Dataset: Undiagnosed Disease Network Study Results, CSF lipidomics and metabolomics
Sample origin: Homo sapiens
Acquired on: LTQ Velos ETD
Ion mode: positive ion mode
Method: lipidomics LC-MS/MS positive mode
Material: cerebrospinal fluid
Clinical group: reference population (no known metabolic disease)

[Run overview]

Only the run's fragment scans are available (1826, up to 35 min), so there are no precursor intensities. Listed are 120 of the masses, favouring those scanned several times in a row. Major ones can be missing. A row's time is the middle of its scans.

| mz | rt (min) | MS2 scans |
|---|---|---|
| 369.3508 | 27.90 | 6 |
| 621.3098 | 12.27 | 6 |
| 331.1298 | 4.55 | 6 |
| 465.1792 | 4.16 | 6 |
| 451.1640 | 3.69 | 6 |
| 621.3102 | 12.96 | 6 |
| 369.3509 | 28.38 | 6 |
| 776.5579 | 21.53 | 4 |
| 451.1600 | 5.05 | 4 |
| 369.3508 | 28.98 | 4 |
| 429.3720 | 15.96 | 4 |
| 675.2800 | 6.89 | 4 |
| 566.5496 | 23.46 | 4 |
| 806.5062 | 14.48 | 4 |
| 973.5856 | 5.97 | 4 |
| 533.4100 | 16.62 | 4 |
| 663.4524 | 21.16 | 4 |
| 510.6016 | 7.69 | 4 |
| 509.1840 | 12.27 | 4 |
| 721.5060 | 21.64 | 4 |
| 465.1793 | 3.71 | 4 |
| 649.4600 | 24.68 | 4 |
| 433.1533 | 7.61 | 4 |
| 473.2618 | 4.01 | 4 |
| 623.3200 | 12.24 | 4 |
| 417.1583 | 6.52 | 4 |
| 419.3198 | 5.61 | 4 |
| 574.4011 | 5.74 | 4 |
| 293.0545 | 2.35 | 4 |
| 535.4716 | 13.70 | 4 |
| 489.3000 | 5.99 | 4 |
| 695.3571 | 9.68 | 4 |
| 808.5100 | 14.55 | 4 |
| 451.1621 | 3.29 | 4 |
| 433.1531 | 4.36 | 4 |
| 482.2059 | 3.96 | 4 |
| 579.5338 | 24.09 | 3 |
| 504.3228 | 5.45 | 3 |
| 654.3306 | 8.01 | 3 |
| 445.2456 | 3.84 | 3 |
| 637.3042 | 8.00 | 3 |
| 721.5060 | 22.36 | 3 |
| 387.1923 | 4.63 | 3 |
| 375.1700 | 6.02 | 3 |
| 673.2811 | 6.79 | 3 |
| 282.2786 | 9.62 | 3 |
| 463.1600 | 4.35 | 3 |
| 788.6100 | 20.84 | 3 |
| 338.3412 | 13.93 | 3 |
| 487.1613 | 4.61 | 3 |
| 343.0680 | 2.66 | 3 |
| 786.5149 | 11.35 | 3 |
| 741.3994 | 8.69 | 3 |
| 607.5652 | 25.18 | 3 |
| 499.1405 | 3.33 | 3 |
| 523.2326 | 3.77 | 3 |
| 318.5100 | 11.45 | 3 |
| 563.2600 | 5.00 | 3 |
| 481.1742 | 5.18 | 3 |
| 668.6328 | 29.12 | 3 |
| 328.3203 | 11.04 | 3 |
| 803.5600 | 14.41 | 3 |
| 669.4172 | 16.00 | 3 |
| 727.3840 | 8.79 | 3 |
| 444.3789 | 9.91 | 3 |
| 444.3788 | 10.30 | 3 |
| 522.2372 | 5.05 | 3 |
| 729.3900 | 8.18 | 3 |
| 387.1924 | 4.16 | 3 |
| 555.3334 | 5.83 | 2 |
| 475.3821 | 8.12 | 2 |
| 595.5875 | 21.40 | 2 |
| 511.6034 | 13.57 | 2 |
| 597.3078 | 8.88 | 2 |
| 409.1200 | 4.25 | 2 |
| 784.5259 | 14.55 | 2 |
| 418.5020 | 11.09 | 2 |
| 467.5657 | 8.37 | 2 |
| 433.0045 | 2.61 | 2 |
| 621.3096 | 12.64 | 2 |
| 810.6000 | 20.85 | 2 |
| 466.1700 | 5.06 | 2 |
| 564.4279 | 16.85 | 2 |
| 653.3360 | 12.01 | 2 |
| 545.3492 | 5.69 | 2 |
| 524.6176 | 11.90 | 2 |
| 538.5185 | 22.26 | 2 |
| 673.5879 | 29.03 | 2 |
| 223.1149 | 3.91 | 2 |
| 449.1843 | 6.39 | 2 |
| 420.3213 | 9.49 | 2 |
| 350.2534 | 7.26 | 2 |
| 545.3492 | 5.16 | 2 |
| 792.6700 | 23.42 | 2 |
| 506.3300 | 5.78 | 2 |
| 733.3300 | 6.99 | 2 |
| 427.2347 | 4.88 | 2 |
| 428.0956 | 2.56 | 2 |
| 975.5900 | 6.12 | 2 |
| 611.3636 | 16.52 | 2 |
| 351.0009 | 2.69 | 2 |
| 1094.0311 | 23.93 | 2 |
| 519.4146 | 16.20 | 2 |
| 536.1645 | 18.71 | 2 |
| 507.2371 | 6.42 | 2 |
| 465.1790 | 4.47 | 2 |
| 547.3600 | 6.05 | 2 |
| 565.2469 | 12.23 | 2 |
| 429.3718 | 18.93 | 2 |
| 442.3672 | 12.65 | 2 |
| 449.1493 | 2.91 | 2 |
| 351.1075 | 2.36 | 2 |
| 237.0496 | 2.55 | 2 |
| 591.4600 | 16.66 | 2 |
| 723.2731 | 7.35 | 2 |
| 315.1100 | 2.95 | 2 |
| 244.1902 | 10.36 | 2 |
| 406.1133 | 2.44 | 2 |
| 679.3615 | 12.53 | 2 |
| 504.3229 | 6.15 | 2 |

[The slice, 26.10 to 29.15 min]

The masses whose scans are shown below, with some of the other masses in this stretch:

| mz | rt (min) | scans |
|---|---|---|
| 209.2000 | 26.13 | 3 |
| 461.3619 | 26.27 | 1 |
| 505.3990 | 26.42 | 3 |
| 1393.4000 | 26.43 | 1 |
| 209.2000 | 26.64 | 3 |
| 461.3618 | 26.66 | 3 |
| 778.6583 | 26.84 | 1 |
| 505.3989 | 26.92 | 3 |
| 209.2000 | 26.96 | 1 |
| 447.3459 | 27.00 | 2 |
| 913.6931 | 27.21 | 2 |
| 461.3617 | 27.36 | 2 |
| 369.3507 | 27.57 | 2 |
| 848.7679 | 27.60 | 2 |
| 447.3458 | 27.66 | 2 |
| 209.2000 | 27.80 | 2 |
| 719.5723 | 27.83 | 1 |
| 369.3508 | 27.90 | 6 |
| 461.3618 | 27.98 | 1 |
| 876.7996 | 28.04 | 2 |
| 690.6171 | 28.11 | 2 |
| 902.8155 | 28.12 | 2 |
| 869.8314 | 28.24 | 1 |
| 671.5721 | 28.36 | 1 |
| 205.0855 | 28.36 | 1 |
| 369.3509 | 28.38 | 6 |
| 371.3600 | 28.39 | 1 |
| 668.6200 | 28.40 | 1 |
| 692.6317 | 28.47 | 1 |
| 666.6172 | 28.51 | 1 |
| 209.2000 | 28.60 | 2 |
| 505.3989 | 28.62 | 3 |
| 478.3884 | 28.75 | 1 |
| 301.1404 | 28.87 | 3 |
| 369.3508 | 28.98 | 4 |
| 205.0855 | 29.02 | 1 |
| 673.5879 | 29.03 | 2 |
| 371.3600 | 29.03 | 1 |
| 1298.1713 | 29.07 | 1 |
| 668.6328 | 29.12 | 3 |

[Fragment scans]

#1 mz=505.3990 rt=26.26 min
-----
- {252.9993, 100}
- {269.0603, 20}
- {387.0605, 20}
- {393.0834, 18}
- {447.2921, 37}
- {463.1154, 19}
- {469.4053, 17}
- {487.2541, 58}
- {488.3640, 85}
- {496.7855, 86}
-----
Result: Likely siloxane background ion. This scan alone may not settle the call. (p = 0.93)

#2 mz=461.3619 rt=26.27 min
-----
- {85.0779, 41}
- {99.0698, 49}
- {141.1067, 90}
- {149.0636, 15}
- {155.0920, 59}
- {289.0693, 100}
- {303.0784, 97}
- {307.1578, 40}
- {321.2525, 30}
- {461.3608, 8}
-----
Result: The ion is C29H49O4+. This scan alone may not settle the call. Some main peaks are unassigned, so the spectrum may be mixed.

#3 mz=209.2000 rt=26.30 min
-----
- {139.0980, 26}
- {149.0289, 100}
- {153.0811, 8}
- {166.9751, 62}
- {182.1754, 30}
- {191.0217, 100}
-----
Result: Tentative composition C13H25N2+. This scan alone may not settle the call. Some main peaks are unassigned, so the spectrum may be mixed.

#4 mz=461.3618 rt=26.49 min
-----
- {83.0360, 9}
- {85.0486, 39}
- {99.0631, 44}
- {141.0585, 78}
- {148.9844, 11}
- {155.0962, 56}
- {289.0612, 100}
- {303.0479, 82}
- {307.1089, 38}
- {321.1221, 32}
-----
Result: Tentative composition C29H49O4+. This scan alone may not settle the call. Some main peaks are unassigned, so the spectrum may be mixed.

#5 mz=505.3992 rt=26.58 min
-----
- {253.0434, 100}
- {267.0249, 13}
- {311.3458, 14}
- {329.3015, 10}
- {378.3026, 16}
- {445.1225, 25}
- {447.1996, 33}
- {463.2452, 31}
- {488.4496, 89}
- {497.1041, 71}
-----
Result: Tentative composition C30H53N2O4+. This scan alone may not settle the call. Some main peaks are unassigned, so the spectrum may be mixed.

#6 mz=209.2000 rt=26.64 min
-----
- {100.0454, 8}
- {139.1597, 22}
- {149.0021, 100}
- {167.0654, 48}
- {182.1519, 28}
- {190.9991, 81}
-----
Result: Tentative composition C13H25N2+. This scan alone may not settle the call. Some main peaks are unassigned, so the spectrum may be mixed.

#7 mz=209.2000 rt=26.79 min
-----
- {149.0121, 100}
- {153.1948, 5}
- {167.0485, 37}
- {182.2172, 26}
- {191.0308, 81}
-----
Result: Tentative composition C13H25N2+. This scan alone may not settle the call. Some main peaks are unassigned, so the spectrum may be mixed.

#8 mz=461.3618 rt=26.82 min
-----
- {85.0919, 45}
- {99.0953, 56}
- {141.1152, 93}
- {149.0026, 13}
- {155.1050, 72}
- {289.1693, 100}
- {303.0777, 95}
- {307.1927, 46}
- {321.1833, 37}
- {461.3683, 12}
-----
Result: Tentative composition C29H49O4+. This scan alone may not settle the call. Some main peaks are unassigned, so the spectrum may be mixed.

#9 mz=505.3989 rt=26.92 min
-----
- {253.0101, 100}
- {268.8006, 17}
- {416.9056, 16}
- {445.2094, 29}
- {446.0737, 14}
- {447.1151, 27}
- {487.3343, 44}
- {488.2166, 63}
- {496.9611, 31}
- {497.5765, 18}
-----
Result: Tentative composition C30H53N2O4+. This scan alone may not settle the call. Some main peaks are unassigned, so the spectrum may be mixed.

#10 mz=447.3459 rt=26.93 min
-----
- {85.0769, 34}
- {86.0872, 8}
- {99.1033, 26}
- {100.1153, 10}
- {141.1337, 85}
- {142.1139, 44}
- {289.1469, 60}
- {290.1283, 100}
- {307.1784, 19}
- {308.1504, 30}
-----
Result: Tentative composition C28H47O4+. This scan alone may not settle the call. Some main peaks are unassigned, so the spectrum may be mixed.

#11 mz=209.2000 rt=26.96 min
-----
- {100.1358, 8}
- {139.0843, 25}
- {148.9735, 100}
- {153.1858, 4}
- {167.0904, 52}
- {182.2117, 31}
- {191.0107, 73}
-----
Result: Tentative composition C13H25N2+. This scan alone may not settle the call. Some main peaks are unassigned, so the spectrum may be mixed.

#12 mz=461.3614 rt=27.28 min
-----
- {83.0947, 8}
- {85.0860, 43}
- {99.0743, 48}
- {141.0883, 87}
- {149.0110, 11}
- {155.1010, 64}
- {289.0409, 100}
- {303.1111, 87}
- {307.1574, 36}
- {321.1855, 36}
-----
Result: The ion is C29H49O4+. This scan alone may not settle the call. Some main peaks are unassigned, so the spectrum may be mixed.

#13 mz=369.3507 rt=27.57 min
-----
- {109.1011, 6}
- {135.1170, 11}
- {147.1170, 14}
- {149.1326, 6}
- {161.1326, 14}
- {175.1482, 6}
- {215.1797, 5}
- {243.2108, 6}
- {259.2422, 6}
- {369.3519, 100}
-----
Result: The ion is C27H45+. (p = 1.00).
Peak formulas, by exact mass: 109.1011: C8H13+; 135.1170: C10H15+; 147.1170: C11H15+; 149.1326: C11H17+; 161.1326: C12H17+; 175.1482: C13H19+; 215.1797: C16H23+; 243.2108: C18H27+; 259.2422: C19H31+; 369.3519: C27H45+ precursor

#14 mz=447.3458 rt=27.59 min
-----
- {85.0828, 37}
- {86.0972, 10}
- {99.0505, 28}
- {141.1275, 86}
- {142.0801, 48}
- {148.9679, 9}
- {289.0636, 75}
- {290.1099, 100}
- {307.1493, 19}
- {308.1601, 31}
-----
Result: Fragments with one fitting formula: 141.1275 C9H17O+, 86.0972 C5H12N+. No formula scored well. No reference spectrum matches.

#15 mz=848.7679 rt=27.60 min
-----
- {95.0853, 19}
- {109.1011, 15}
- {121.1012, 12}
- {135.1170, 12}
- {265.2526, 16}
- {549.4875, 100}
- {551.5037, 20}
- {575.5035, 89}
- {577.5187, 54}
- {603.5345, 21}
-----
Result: Lipid: TG 50:2 (C53H98O6, [M+NH4]+).
Peak formulas, by exact mass: 95.0853: C7H11+; 109.1011: C8H13+; 121.1012: C9H13+; 135.1170: C10H15+; 265.2526: C18H33O+; 549.4875: C35H65O4+; 551.5037: C35H67O4+; 575.5035: C37H67O4+; 577.5187: C37H69O4+; 603.5345: C39H71O4+

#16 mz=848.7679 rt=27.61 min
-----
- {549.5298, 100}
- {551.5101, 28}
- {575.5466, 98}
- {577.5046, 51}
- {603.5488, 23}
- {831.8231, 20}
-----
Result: Tentative composition C53H102NO6+.

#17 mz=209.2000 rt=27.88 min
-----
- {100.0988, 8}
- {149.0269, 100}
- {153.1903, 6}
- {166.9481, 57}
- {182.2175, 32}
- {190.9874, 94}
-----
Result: Tentative composition C13H25N2+. This scan alone may not settle the call. Some main peaks are unassigned, so the spectrum may be mixed.

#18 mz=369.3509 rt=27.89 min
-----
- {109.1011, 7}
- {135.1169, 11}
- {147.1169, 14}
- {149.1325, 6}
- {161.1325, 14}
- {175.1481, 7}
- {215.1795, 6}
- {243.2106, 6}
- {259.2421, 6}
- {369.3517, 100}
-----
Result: The ion is C27H45+. (p = 1.00).
Peak formulas, by exact mass: 109.1011: C8H13+; 135.1169: C10H15+; 147.1169: C11H15+; 149.1325: C11H17+; 161.1325: C12H17+; 175.1481: C13H19+; 215.1795: C16H23+; 243.2106: C18H27+; 259.2421: C19H31+; 369.3517: C27H45+ precursor

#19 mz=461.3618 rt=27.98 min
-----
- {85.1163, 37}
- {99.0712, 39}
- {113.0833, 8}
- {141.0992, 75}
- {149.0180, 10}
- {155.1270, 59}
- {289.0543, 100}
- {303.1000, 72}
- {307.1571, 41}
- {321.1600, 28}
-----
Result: Tentative composition C29H49O4+. This ion alone may not settle the call. Some main peaks are unassigned, so the spectrum may be mixed.

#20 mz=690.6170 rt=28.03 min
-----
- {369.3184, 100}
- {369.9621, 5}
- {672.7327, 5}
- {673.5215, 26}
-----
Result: Tentative composition C47H80NO2+. This scan alone may not settle the call.

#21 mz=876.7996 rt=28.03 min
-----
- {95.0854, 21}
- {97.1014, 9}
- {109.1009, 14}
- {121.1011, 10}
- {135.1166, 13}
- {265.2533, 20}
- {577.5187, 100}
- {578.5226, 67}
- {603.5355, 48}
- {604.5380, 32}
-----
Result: Lipid: TG 52:2 (C55H102O6, [M+NH4]+).
Peak formulas, by exact mass: 95.0854: C7H11+; 97.1014: C7H13+; 109.1009: C8H13+; 121.1011: C9H13+; 135.1166: C10H15+; 265.2533: C18H33O+; 577.5187: C37H69O4+; 603.5355: C39H71O4+

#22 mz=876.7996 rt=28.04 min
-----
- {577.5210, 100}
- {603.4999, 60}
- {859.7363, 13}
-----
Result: Tentative composition C55H106NO6+.
Peak formulas, by exact mass: 577.5210: C37H69O4+

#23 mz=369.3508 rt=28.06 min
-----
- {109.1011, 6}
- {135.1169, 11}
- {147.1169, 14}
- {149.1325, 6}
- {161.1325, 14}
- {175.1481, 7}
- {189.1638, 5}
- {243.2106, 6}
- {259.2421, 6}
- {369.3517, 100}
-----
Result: The ion is C27H45+. (p = 1.00).
Peak formulas, by exact mass: 109.1011: C8H13+; 135.1169: C10H15+; 147.1169: C11H15+; 149.1325: C11H17+; 161.1325: C12H17+; 175.1481: C13H19+; 189.1638: C14H21+; 243.2106: C18H27+; 259.2421: C19H31+; 369.3517: C27H45+ precursor

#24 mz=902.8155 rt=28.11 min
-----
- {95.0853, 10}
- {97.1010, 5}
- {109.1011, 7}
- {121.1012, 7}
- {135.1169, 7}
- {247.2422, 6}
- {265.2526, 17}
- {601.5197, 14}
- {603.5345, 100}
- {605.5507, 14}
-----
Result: Lipid: TG 54:3 (C57H104O6, [M+NH4]+).
Peak formulas, by exact mass: 95.0853: C7H11+; 97.1010: C7H13+; 109.1011: C8H13+; 121.1012: C9H13+; 135.1169: C10H15+; 247.2422: C18H31+; 265.2526: C18H33O+; 601.5197: C39H69O4+; 603.5345: C39H71O4+; 605.5507: C39H73O4+

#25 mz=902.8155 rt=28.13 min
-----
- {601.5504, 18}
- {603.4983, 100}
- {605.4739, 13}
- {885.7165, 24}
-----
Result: Tentative composition C57H108NO6+.
Peak formulas, by exact mass: 603.4983: C38H67O5+

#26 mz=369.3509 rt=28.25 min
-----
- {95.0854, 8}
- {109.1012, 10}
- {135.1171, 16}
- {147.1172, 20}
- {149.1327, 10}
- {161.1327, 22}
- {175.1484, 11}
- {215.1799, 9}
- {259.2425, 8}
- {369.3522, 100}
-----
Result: The ion is C27H45+. (p = 1.00).
Peak formulas, by exact mass: 95.0854: C7H11+; 109.1012: C8H13+; 135.1171: C10H15+; 147.1172: C11H15+; 149.1327: C11H17+; 161.1327: C12H17+; 175.1484: C13H19+; 215.1799: C16H23+; 259.2425: C19H31+; 369.3522: C27H45+ precursor

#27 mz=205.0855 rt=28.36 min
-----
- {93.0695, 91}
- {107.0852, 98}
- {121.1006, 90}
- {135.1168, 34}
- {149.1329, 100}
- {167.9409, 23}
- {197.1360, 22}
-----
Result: The ion is C12H13O3+. (p = 0.97).
Peak formulas, by exact mass: 93.0695: C7H9+; 107.0852: C8H11+ (C4H2O3 lost); 121.1006: C9H13+ (C3O3 lost)

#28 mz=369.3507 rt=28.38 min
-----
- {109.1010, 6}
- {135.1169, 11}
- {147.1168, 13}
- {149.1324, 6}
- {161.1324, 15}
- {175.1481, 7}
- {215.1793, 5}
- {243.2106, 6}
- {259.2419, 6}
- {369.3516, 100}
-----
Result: The ion is C27H45+. (p = 1.00). Likely class: Steroids and steroid derivatives.
Peak formulas, by exact mass: 109.1010: C8H13+; 135.1169: C10H15+; 147.1168: C11H15+; 149.1324: C11H17+; 161.1324: C12H17+; 175.1481: C13H19+; 215.1793: C16H23+; 243.2106: C18H27+; 259.2419: C19H31+; 369.3516: C27H45+ precursor

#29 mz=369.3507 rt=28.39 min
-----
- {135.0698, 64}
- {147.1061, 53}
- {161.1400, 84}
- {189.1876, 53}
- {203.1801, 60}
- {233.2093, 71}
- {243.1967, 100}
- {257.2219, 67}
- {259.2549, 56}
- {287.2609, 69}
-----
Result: The ion is C27H45+. This scan alone may not settle the call. Some main peaks are unassigned, so the spectrum may be mixed.

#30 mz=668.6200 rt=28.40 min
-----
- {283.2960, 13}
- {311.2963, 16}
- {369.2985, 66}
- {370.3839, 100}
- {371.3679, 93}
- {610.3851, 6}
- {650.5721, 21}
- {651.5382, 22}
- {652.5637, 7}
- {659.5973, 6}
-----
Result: Tentative composition C41H82NO5+. This scan alone may not settle the call.

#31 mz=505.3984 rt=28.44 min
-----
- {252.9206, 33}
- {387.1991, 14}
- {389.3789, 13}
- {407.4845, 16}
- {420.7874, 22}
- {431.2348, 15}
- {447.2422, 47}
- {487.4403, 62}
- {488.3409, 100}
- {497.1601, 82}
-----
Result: Tentative composition C30H53N2O4+. This scan alone may not settle the call. Some main peaks are unassigned, so the spectrum may be mixed.

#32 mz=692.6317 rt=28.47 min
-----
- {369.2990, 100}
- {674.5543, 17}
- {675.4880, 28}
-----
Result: Tentative composition C47H82NO2+. This scan alone may not settle the call.

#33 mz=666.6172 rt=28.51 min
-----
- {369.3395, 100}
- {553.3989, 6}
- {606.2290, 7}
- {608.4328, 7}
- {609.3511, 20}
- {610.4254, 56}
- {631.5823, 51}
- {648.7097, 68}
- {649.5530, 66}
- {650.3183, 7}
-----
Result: Tentative composition C45H80NO2+. This scan alone may not settle the call.

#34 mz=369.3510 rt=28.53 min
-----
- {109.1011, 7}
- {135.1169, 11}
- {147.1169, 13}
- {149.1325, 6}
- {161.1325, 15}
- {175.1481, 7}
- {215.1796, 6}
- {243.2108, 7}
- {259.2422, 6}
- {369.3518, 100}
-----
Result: The ion is C27H45+. (p = 1.00).
Peak formulas, by exact mass: 109.1011: C8H13+; 135.1169: C10H15+; 147.1169: C11H15+; 149.1325: C11H17+; 161.1325: C12H17+; 175.1481: C13H19+; 215.1796: C16H23+; 243.2108: C18H27+; 259.2422: C19H31+; 369.3518: C27H45+ precursor

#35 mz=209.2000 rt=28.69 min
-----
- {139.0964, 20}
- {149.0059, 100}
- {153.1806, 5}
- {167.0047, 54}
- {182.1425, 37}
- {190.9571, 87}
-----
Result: Tentative composition C13H25N2+. This scan alone may not settle the call. Some main peaks are unassigned, so the spectrum may be mixed.

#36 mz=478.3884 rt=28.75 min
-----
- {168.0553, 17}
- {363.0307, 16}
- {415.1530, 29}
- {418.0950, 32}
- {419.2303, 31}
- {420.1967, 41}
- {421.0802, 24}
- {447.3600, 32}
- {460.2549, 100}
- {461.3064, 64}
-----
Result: Tentative composition C29H52NO4+. This scan alone may not settle the call. Some main peaks are unassigned, so the spectrum may be mixed.

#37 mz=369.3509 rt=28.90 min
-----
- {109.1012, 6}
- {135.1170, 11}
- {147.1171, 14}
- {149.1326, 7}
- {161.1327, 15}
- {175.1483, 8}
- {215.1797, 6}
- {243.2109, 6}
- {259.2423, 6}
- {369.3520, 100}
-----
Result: The ion is C27H45+. (p = 1.00).
Peak formulas, by exact mass: 109.1012: C8H13+; 135.1170: C10H15+; 147.1171: C11H15+; 149.1326: C11H17+; 161.1327: C12H17+; 175.1483: C13H19+; 215.1797: C16H23+; 243.2109: C18H27+; 259.2423: C19H31+; 369.3520: C27H45+ precursor

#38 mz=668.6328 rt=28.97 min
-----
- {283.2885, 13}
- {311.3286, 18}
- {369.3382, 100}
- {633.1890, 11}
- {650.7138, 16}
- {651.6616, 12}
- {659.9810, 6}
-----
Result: Tentative composition C45H82NO2+. (p = 0.86).
Peak formulas, by exact mass: 369.3382: C26H43N+•

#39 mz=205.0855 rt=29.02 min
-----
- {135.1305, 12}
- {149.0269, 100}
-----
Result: Likely formula C12H12O3 ([M+H]+, ion C12H13O3+). Some main peaks are unassigned, so the spectrum may be mixed.

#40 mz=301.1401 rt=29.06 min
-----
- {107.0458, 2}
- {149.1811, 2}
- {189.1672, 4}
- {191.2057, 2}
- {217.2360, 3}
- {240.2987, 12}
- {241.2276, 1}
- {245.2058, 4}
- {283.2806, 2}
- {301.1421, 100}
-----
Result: The ion is C16H22NaO4+. This ion alone may not settle the call.

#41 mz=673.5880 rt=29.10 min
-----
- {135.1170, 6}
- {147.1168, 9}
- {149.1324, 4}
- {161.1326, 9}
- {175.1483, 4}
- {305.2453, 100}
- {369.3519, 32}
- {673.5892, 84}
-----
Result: The ion is C45H78NaO2+. (p = 0.97).
Peak formulas, by exact mass: 135.1170: C10H15+; 147.1168: C11H15+; 149.1324: C11H17+; 161.1326: C12H17+; 175.1483: C13H19+; 305.2453: C18H34NaO2+; 369.3519: C27H45+; 673.5892: C45H78NaO2+ precursor

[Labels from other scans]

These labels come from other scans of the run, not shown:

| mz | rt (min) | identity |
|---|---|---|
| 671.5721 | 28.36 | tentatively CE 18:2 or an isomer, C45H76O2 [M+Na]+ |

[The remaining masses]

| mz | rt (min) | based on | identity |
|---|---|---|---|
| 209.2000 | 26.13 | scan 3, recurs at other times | tentatively C13H25N2+ (the spectrum may be mixed) (perhaps background, or a peak's tail) |
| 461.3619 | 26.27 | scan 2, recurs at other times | probably C29H49O4+ (the spectrum may be mixed) (perhaps background, or a peak's tail) |
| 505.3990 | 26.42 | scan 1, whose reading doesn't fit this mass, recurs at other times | unknown (perhaps background, or a peak's tail) |
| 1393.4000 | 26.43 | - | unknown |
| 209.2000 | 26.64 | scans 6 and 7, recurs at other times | tentatively C13H25N2+ (the spectrum may be mixed) (perhaps background, or a peak's tail) |
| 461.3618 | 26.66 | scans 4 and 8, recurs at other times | tentatively C29H49O4+ (the spectrum may be mixed) (perhaps background, or a peak's tail) |
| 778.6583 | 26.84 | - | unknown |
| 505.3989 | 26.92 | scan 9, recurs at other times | tentatively C30H53N2O4+ (the spectrum may be mixed) (perhaps background, or a peak's tail) |
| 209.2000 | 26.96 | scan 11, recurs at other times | tentatively C13H25N2+ (the spectrum may be mixed) (perhaps background, or a peak's tail) |
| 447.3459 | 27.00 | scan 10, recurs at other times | tentatively C28H47O4+ (the spectrum may be mixed) (perhaps background, or a peak's tail) |
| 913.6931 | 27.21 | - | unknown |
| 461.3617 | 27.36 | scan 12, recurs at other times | probably C29H49O4+ (the spectrum may be mixed) (perhaps background, or a peak's tail) |
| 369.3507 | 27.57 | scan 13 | C27H45+ |
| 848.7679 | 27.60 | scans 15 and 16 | TG 50:2, C53H98O6 [M+NH4]+ |
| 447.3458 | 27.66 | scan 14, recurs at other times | unknown (perhaps background, or a peak's tail) |
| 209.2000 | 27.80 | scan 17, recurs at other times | tentatively C13H25N2+ (the spectrum may be mixed) (perhaps background, or a peak's tail) |
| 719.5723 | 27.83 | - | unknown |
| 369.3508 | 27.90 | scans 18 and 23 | C27H45+ |
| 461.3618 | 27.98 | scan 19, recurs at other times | tentatively C29H49O4+ (the spectrum may be mixed) (perhaps background, or a peak's tail) |
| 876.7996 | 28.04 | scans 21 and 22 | TG 52:2, C55H102O6 [M+NH4]+ |
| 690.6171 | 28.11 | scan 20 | tentatively C47H80NO2+ |
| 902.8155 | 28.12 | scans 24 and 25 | TG 54:3, C57H104O6 [M+NH4]+ |
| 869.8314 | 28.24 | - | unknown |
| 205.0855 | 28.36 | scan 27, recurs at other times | C12H13O3+ (perhaps background, or a peak's tail) |
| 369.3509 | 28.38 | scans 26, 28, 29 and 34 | C27H45+ |
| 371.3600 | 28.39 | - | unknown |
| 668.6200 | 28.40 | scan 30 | tentatively C41H82NO5+ |
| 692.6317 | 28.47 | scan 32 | tentatively C47H82NO2+ |
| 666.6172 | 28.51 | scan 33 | tentatively C45H80NO2+ |
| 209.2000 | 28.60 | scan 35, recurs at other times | tentatively C13H25N2+ (the spectrum may be mixed) (perhaps background, or a peak's tail) |
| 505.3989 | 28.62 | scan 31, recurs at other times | tentatively C30H53N2O4+ (the spectrum may be mixed) (perhaps background, or a peak's tail) |
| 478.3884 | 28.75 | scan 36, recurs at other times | tentatively C29H52NO4+ (the spectrum may be mixed) (perhaps background, or a peak's tail) |
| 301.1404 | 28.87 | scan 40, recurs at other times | probably C16H22NaO4+ (perhaps background, or a peak's tail) |
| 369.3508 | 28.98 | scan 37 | C27H45+ |
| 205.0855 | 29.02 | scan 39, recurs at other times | probably C12H12O3 [M+H]+ (the spectrum may be mixed) (perhaps background, or a peak's tail) |
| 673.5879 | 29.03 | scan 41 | C45H78NaO2+ |
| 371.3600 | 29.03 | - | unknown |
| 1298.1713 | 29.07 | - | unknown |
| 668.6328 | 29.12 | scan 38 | tentatively C45H82NO2+ |